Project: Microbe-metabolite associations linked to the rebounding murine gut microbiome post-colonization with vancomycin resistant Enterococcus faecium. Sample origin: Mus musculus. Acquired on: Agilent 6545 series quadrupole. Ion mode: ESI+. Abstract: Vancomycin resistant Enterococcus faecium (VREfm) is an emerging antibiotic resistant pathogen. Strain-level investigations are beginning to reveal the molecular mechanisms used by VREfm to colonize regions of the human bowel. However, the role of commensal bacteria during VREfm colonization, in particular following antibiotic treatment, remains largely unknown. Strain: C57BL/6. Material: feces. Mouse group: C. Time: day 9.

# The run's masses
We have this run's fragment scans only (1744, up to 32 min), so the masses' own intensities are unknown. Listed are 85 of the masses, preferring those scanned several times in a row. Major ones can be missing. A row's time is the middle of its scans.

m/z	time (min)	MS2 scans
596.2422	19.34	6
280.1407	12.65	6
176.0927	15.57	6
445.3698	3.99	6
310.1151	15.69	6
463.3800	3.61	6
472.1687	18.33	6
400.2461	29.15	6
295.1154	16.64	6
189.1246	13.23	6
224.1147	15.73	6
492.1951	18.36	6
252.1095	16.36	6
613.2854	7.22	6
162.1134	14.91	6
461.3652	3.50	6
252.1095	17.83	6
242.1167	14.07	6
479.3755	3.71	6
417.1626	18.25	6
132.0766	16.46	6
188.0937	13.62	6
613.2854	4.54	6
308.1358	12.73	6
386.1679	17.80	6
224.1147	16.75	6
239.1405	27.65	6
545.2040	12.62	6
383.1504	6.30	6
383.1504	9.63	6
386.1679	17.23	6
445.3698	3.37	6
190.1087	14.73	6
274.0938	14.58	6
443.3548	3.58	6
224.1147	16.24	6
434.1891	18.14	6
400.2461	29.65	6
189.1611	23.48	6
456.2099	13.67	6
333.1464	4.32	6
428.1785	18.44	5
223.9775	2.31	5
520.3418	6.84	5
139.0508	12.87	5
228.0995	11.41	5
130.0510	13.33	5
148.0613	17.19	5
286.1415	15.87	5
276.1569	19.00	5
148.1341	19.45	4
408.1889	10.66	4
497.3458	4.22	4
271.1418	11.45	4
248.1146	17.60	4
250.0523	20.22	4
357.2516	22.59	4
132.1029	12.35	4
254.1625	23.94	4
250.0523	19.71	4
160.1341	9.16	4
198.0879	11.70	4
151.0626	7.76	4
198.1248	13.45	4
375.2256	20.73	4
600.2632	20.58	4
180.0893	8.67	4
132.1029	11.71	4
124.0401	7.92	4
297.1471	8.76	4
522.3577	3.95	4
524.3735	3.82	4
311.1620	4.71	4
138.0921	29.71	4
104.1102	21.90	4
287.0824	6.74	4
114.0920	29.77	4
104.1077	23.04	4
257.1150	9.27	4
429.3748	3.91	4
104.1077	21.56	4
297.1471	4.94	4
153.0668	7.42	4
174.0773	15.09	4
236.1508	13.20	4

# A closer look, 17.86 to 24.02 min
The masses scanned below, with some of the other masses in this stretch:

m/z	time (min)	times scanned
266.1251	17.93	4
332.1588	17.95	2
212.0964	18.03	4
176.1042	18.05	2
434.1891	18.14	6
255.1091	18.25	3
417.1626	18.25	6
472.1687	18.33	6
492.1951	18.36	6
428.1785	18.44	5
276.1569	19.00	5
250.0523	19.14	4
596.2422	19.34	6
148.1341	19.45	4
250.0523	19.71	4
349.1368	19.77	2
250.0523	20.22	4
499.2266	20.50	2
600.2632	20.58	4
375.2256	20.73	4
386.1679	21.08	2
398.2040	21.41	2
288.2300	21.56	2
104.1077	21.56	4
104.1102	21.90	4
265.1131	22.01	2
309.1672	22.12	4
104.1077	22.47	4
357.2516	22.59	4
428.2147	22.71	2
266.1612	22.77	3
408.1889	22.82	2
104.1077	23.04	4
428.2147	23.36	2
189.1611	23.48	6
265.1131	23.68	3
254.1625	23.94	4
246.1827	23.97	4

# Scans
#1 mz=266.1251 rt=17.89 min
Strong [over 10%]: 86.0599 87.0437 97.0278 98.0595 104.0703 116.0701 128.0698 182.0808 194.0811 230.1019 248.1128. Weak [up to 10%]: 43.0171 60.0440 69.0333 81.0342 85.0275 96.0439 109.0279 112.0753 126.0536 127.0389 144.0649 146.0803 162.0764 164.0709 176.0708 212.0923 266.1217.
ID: Likely formula C10H19NO7 ([M+H]+, ion C10H20NO7+). Estimated probability 0.99. Likely class: Carboxylic acids and derivatives.
Peak assignments:
- m/z 43.0171 C2H3O+
- m/z 69.0333 C4H5O+
- m/z 86.0599 C4H8NO+
- m/z 87.0437 C4H7O2+
- m/z 97.0278 C5H5O2+
- m/z 98.0595 C5H8NO+
- m/z 104.0703 C4H10NO2+
- m/z 109.0279 C6H5O2+
- m/z 116.0701 C5H10NO2+
- m/z 127.0389 C6H7O3+
- m/z 128.0698 C6H10NO2+
- m/z 144.0649 C6H10NO3+
- m/z 146.0803 C6H12NO3+
- m/z 164.0709 C9H10NO2+
- m/z 182.0808 C9H12NO3+
- m/z 194.0811 C10H12NO3+
- m/z 230.1019 C10H16NO5+ (loss of 2 H2O)
- m/z 248.1128 C10H18NO6+ (loss of H2O)
- m/z 266.1217 C10H20NO7+ (precursor)
Possible structures for C10H19NO7 [M+H]+ (probability):
- 1-[(3-carboxypropyl)amino]-1-deoxy-fructofuranose, O=C(O)CCCNCC1(O)OC(CO)C(O)C1O, p=30%
- O=C(O)CCCNCC1(O)OCC(O)C(O)C1O, p=9%
- O=C(O)CCCNC1C(O)OC(CO)C(O)C1O, p=6%
- O=C(O)CCCNCC(=O)C(O)C(O)C(O)CO, p=4%
- O=C(O)CCCNCC1OC(O)(CO)C(O)C1O, p=3%
- other, p=48%

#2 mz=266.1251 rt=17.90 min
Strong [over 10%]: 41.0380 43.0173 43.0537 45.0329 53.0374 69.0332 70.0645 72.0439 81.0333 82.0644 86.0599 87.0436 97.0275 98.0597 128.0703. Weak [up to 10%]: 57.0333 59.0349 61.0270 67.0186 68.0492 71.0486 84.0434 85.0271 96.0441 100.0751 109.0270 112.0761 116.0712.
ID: Composition C10H20NO7+; not identified further. Estimated probability 1.00. Likely class: Carboxylic acids and derivatives.
Peak assignments:
- m/z 41.0380 C3H5+
- m/z 43.0173 C2H3O+
- m/z 43.0537 C3H7+
- m/z 45.0329 C2H5O+
- m/z 57.0333 C3H5O+
- m/z 67.0186 C4H3O+
- m/z 68.0492 C4H6N+
- m/z 69.0332 C4H5O+
- m/z 70.0645 C4H8N+
- m/z 71.0486 C4H7O+
- m/z 72.0439 C3H6NO+
- m/z 81.0333 C5H5O+
- m/z 82.0644 C5H8N+
- m/z 84.0434 C4H6NO+
- m/z 86.0599 C4H8NO+
- m/z 87.0436 C4H7O2+
- m/z 96.0441 C5H6NO+
- m/z 97.0275 C5H5O2+
- m/z 98.0597 C5H8NO+
- m/z 100.0751 C5H10NO+
- m/z 112.0761 C6H10NO+
- m/z 116.0712 C5H10NO2+
- m/z 128.0703 C6H10NO2+

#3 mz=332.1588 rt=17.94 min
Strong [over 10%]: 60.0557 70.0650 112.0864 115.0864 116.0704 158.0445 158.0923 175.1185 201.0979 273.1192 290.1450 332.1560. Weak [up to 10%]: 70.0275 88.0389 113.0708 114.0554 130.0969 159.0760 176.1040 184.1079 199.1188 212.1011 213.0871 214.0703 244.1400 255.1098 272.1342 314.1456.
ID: Likely formula C12H21N5O6 ([M+H]+, ion C12H22N5O6+). Estimated probability 0.99.
Peak assignments:
- m/z 70.0650 C4H8N+
- m/z 88.0389 C3H6NO2+
- m/z 112.0864 C5H10N3+
- m/z 113.0708 C5H9N2O+
- m/z 114.0554 C5H8NO2+
- m/z 115.0864 C5H11N2O+
- m/z 116.0704 C5H10NO2+
- m/z 130.0969 C5H12N3O+
- m/z 158.0445 C6H8NO4+
- m/z 158.0923 C6H12N3O2+
- m/z 159.0760 C6H11N2O3+
- m/z 175.1185 C6H15N4O2+
- m/z 184.1079 C8H14N3O2+
- m/z 199.1188 C8H15N4O2+
- m/z 201.0979 C7H13N4O3+
- m/z 213.0871 C9H13N2O4+
- m/z 244.1400 C9H18N5O3+ (loss of C3H4O3)
- m/z 272.1342 C10H18N5O4+ (loss of C2H4O2)
- m/z 273.1192 C10H17N4O5+ (loss of C2H5NO)
- m/z 290.1450 C10H20N5O5+ (loss of C2H2O)
- m/z 314.1456 C12H20N5O5+ (loss of H2O)
- m/z 332.1560 C12H22N5O6+ (precursor)

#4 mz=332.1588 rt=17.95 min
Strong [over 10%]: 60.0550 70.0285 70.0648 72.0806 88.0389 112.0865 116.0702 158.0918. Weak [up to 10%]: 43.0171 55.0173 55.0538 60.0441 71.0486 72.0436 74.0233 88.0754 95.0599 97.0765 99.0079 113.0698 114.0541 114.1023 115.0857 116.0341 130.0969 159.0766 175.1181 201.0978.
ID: Likely formula C12H21N5O6 ([M+H]+, ion C12H22N5O6+). Estimated probability 0.97.
Peak assignments:
- m/z 70.0285 C3H4NO+
- m/z 70.0648 C4H8N+
- m/z 71.0486 C4H7O+
- m/z 72.0436 C3H6NO+
- m/z 72.0806 C4H10N+
- m/z 74.0233 C2H4NO2+
- m/z 88.0389 C3H6NO2+
- m/z 95.0599 C5H7N2+
- m/z 112.0865 C5H10N3+
- m/z 114.0541 C5H8NO2+
- m/z 115.0857 C5H11N2O+
- m/z 116.0702 C5H10NO2+
- m/z 130.0969 C5H12N3O+
- m/z 158.0918 C6H12N3O2+

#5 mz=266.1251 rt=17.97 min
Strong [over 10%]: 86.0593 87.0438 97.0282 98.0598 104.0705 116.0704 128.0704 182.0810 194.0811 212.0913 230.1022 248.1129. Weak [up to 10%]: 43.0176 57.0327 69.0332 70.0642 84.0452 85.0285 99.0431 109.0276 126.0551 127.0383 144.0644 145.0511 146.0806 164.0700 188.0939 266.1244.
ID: Likely formula C10H19NO7 ([M+H]+, ion C10H20NO7+). Estimated probability 0.99. Likely class: Carboxylic acids and derivatives.
Peak assignments:
- m/z 43.0176 C2H3O+
- m/z 69.0332 C4H5O+
- m/z 70.0642 C4H8N+
- m/z 86.0593 C4H8NO+
- m/z 87.0438 C4H7O2+
- m/z 97.0282 C5H5O2+
- m/z 98.0598 C5H8NO+
- m/z 104.0705 C4H10NO2+
- m/z 109.0276 C6H5O2+
- m/z 116.0704 C5H10NO2+
- m/z 127.0383 C6H7O3+
- m/z 128.0704 C6H10NO2+
- m/z 144.0644 C6H10NO3+
- m/z 164.0700 C9H10NO2+
- m/z 182.0810 C9H12NO3+
- m/z 194.0811 C10H12NO3+
- m/z 212.0913 C10H14NO4+ (loss of 3 H2O)
- m/z 230.1022 C10H16NO5+ (loss of 2 H2O)
- m/z 248.1129 C10H18NO6+ (loss of H2O)
- m/z 266.1244 C10H20NO7+ (precursor)
Possible structures for C10H19NO7 [M+H]+ (probability):
- 1-[(3-carboxypropyl)amino]-1-deoxy-fructofuranose, O=C(O)CCCNCC1(O)OC(CO)C(O)C1O, p=30%
- O=C(O)CCCNCC1(O)OCC(O)C(O)C1O, p=9%
- O=C(O)CCCNC1C(O)OC(CO)C(O)C1O, p=6%
- O=C(O)CCCNCC(=O)C(O)C(O)C(O)CO, p=4%
- O=C(O)CCCNCC1OC(O)(CO)C(O)C1O, p=3%
- other, p=48%

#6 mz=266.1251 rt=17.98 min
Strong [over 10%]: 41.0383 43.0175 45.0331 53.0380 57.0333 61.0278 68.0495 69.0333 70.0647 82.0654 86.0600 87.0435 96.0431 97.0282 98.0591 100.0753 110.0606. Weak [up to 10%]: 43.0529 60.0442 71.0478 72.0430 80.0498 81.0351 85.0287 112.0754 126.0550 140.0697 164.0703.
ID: Likely formula C10H19NO7 ([M+H]+, ion C10H20NO7+). Estimated probability 0.99. Likely class: Carboxylic acids and derivatives.
Peak assignments:
- m/z 41.0383 C3H5+
- m/z 43.0175 C2H3O+
- m/z 45.0331 C2H5O+
- m/z 53.0380 C4H5+
- m/z 57.0333 C3H5O+
- m/z 60.0442 C2H6NO+
- m/z 61.0278 C2H5O2+
- m/z 68.0495 C4H6N+
- m/z 69.0333 C4H5O+
- m/z 70.0647 C4H8N+
- m/z 80.0498 C5H6N+
- m/z 82.0654 C5H8N+
- m/z 85.0287 C4H5O2+
- m/z 86.0600 C4H8NO+
- m/z 87.0435 C4H7O2+
- m/z 97.0282 C5H5O2+
- m/z 98.0591 C5H8NO+
- m/z 100.0753 C5H10NO+
- m/z 110.0606 C6H8NO+
- m/z 112.0754 C6H10NO+
- m/z 126.0550 C6H8NO2+
- m/z 140.0697 C7H10NO2+
- m/z 164.0703 C9H10NO2+
Possible structures for C10H19NO7 [M+H]+ (probability):
- O=C(O)CCCNCC1(O)OCC(O)C(O)C1O, p=18%
- 1-[(3-carboxypropyl)amino]-1-deoxy-fructofuranose, O=C(O)CCCNCC1(O)OC(CO)C(O)C1O, p=17%
- other, p=65%

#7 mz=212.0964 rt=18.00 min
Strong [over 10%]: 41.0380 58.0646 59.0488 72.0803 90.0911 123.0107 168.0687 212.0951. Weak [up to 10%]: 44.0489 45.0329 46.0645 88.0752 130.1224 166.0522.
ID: Composition C7H18NO4S+; not identified further. Estimated probability 1.00. Likely class: Organic sulfonic acids and derivatives.
Peak assignments:
- m/z 41.0380 C3H5+
- m/z 45.0329 C2H5O+
- m/z 46.0645 C2H8N+
- m/z 58.0646 C3H8N+
- m/z 59.0488 C3H7O+
- m/z 72.0803 C4H10N+
- m/z 88.0752 C4H10NO+
- m/z 90.0911 C4H12NO+
- m/z 123.0107 C3H7O3S+ (loss of C4H11NO)
- m/z 168.0687 C5H14NO3S+ (loss of C2H4O)
- m/z 212.0951 C7H18NO4S+ (precursor)

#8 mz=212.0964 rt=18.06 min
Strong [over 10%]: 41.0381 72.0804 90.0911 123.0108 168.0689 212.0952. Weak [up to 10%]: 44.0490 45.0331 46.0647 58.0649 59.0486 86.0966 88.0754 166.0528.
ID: Composition C7H18NO4S+; not identified further. Estimated probability 1.00. Likely class: Organic sulfonic acids and derivatives.
Peak assignments:
- m/z 41.0381 C3H5+
- m/z 45.0331 C2H5O+
- m/z 46.0647 C2H8N+
- m/z 58.0649 C3H8N+
- m/z 59.0486 C3H7O+
- m/z 72.0804 C4H10N+
- m/z 88.0754 C4H10NO+
- m/z 90.0911 C4H12NO+
- m/z 123.0108 C3H7O3S+ (loss of C4H11NO)
- m/z 168.0689 C5H14NO3S+ (loss of C2H4O)
- m/z 212.0952 C7H18NO4S+ (precursor)

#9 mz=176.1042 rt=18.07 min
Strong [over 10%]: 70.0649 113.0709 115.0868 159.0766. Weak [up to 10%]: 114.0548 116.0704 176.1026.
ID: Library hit: Citrulline; C6H13N3O3; [M+H]+; N=C(O)NCCCC(N)C(=O)O. Belongs to Carboxylic acids and derivatives.
Peak assignments:
- m/z 70.0649 C4H8N+
- m/z 113.0709 C5H9N2O+ (loss of CH5NO2)
- m/z 114.0548 C5H8NO2+ (loss of CH6N2O)
- m/z 115.0868 C5H11N2O+ (loss of CH3NO2)
- m/z 116.0704 C5H10NO2+ (loss of CH4N2O)
- m/z 159.0766 C6H11N2O3+ (loss of NH3)
- m/z 176.1026 C6H14N3O3+ (precursor)

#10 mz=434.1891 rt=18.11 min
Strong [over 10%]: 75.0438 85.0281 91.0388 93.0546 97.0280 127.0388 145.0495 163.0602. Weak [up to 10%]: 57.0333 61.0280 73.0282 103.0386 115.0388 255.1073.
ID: Likely formula C15H28O13 ([M+NH4]+, ion C15H32NO13+). Estimated probability 0.99. Likely class: Glycerolipids.
Peak assignments:
- m/z 57.0333 C3H5O+
- m/z 61.0280 C2H5O2+
- m/z 73.0282 C3H5O2+
- m/z 75.0438 C3H7O2+
- m/z 85.0281 C4H5O2+
- m/z 91.0388 C3H7O3+
- m/z 93.0546 C3H9O3+
- m/z 97.0280 C5H5O2+
- m/z 103.0386 C4H7O3+
- m/z 115.0388 C5H7O3+
- m/z 127.0388 C6H7O3+
- m/z 145.0495 C6H9O4+
- m/z 163.0602 C6H11O5+
- m/z 255.1073 C9H19O8+
Possible structures for C15H28O13 [M+NH4]+ (probability):
- OCC(O)COC1OC(COC2OC(CO)C(O)C(O)C2O)C(O)C(O)C1O, p=9%
- OCC1OC(OCC(O)COC2OC(CO)C(O)C(O)C2O)C(O)C(O)C1O, p=5%
- 2-(D-glucopyranosyloxy)-3-hydroxypropyl D-galactopyranoside, OCC(COC1OC(CO)C(O)C(O)C1O)OC1OC(CO)C(O)C(O)C1O, p=4%
- other, p=82%

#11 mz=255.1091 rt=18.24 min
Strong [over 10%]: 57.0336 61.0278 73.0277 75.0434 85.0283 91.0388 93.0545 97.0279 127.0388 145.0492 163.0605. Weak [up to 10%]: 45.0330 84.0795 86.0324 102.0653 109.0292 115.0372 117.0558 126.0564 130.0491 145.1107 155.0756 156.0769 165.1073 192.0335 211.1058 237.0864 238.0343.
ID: Likely formula C9H18O8 ([M+H]+, ion C9H19O8+). Estimated probability 0.96.
Peak assignments:
- m/z 45.0330 C2H5O+
- m/z 57.0336 C3H5O+
- m/z 61.0278 C2H5O2+
- m/z 73.0277 C3H5O2+
- m/z 75.0434 C3H7O2+
- m/z 85.0283 C4H5O2+
- m/z 91.0388 C3H7O3+
- m/z 93.0545 C3H9O3+
- m/z 97.0279 C5H5O2+
- m/z 127.0388 C6H7O3+
- m/z 145.0492 C6H9O4+
- m/z 163.0605 C6H11O5+ (loss of C3H8O3)
Possible structures for C9H18O8 [M+H]+ (probability):
- OCC(O)COC1OC(CO)C(O)C(O)C1O, p=52%
- 2-(alpha-galactosyl)glycerol, OCC(CO)OC1OC(CO)C(O)C(O)C1O, p=23%
- OCC(O)COC1(O)COC(C(O)CO)C1O, p=3%
- other, p=22%

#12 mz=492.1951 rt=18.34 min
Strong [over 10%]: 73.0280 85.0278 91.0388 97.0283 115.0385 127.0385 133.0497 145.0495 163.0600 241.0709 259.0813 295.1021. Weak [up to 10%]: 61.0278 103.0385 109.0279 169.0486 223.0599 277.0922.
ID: Likely formula C17H30O15 ([M+NH4]+, ion C17H34NO15+). Estimated probability 0.99. Likely class: Organooxygen compounds.
Peak assignments:
- m/z 73.0280 C3H5O2+
- m/z 85.0278 C4H5O2+
- m/z 91.0388 C3H7O3+
- m/z 97.0283 C5H5O2+
- m/z 103.0385 C4H7O3+
- m/z 115.0385 C5H7O3+
- m/z 127.0385 C6H7O3+
- m/z 133.0497 C5H9O4+
- m/z 145.0495 C6H9O4+
- m/z 163.0600 C6H11O5+
- m/z 223.0599 C11H11O5+
- m/z 241.0709 C11H13O6+
- m/z 259.0813 C11H15O7+
- m/z 295.1021 C11H19O9+
Possible structures for C17H30O15 [M+NH4]+ (probability):
- OCC1OC(O)C(OC2OC(COC3OCC(O)C(O)C3O)C(O)C(O)C2O)C(O)C1O, p=8%
- OCC1OC(OC2C(COC3OCC(O)C(O)C3O)OC(O)C(O)C2O)C(O)C(O)C1O, p=4%
- other, p=88%

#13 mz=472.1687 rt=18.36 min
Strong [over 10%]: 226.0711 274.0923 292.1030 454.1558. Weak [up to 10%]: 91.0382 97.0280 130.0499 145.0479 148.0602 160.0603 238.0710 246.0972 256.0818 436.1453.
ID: Likely formula C17H29NO14 ([M+H]+, ion C17H30NO14+). Estimated probability 0.98.
Peak assignments:
- m/z 148.0602 C5H10NO4+
- m/z 226.0711 C10H12NO5+
- m/z 274.0923 C11H16NO7+
- m/z 292.1030 C11H18NO8+
- m/z 454.1558 C17H28NO13+ (loss of H2O)
Possible structures for C17H29NO14 [M+H]+ (probability):
- O=C(O)CCC(NCC1(O)OCC(O)C(OC2OC(CO)C(O)C(O)C2O)C1O)C(=O)O, p=14%
- O=C(O)CCC(NCC1(O)OC(CO)C(OC2OC(CO)C(O)C(O)C2O)C1O)C(=O)O (in silico), p=5%
- other, p=81%

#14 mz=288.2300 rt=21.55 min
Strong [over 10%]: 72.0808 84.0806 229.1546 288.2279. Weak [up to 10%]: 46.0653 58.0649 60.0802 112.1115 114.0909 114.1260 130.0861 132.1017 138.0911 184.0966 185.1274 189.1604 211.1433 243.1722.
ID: Composition C14H30N3O3+; not identified further. Estimated probability 0.96. Likely class: Carboxylic acids and derivatives.
Peak assignments:
- m/z 60.0802 C3H10N+
- m/z 72.0808 C4H10N+
- m/z 84.0806 C5H10N+
- m/z 112.1115 C7H14N+
- m/z 114.0909 C6H12NO+
- m/z 185.1274 C9H17N2O2+
- m/z 211.1433 C11H19N2O2+
- m/z 229.1546 C11H21N2O3+ (loss of C3H9N)
- m/z 288.2279 C14H30N3O3+ (precursor)

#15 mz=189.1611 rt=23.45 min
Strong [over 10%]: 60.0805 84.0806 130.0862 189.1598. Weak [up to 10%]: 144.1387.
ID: Composition C9H21N2O2+; not identified further. Estimated probability 1.00. Likely class: Carboxylic acids and derivatives.
Peak assignments:
- m/z 60.0805 C3H10N+
- m/z 84.0806 C5H10N+
- m/z 130.0862 C6H12NO2+ (loss of C3H9N)
- m/z 189.1598 C9H21N2O2+ (precursor)

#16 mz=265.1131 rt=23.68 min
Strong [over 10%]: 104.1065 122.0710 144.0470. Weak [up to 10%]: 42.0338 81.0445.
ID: Composition C12H17N4OS+; not identified further. Estimated probability 1.00. Likely class: Diazines.
Peak assignments:
- m/z 81.0445 C4H5N2+
- m/z 122.0710 C6H8N3+
- m/z 144.0470 C6H10NOS+

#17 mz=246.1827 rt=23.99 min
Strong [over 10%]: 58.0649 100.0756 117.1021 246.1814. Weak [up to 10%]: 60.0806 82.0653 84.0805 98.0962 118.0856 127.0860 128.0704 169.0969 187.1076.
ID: Likely formula C11H24N3O3 ([M]+, ion C11H24N3O3+). Estimated probability 0.71.
Peak assignments:
- m/z 58.0649 C3H8N+
- m/z 60.0806 C3H10N+
- m/z 84.0805 C5H10N+
- m/z 100.0756 C5H10NO+
- m/z 117.1021 C5H13N2O+
- m/z 118.0856 C5H12NO2+
- m/z 128.0704 C6H10NO2+
- m/z 246.1814 C11H24N3O3+ (precursor)
Possible structures for C11H24N3O3 [M]+ (probability):
- C[N+](C)(C)CC(=O)NCCCCC(N)C(=O)O, p=22%
- C[N+](C)(C)CC(=O)NC(CCCCN)C(=O)O (in silico), p=12%
- other, p=66%

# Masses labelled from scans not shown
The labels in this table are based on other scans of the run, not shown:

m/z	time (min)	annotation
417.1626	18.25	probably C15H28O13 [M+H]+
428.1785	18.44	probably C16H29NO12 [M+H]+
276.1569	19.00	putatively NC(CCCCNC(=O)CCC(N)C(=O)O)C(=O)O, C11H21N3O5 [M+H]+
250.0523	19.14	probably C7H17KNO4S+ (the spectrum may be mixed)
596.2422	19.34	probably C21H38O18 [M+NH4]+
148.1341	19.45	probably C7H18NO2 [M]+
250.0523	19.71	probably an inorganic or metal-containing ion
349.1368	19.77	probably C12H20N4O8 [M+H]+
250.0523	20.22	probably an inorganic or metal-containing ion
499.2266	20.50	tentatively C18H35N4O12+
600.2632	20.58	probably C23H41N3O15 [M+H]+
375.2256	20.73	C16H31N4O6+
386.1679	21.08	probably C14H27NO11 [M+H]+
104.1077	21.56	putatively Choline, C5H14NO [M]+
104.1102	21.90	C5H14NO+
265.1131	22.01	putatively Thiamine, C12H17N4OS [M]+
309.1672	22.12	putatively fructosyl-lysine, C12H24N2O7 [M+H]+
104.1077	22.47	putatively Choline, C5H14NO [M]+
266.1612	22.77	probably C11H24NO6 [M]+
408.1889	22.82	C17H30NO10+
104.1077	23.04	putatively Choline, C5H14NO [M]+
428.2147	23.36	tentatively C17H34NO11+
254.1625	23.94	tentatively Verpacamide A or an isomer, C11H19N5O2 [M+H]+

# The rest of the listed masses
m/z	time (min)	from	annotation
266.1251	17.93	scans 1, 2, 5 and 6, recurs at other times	probably C10H19NO7 [M+H]+ (perhaps background, or a peak's tail)
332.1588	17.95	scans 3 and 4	probably C12H21N5O6 [M+H]+
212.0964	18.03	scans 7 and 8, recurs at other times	C7H18NO4S+ (perhaps background, or a peak's tail)
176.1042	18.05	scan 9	putatively Citrulline, C6H13N3O3 [M+H]+
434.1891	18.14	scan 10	probably C15H28O13 [M+NH4]+
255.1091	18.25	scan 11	probably C9H18O8 [M+H]+
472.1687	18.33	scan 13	probably C17H29NO14 [M+H]+
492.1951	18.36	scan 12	probably C17H30O15 [M+NH4]+
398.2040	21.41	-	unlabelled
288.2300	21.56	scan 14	C14H30N3O3+
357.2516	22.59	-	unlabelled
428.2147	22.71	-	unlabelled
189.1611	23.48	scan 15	C9H21N2O2+
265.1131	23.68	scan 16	C12H17N4OS+
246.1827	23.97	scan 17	probably C11H24N3O3 [M]+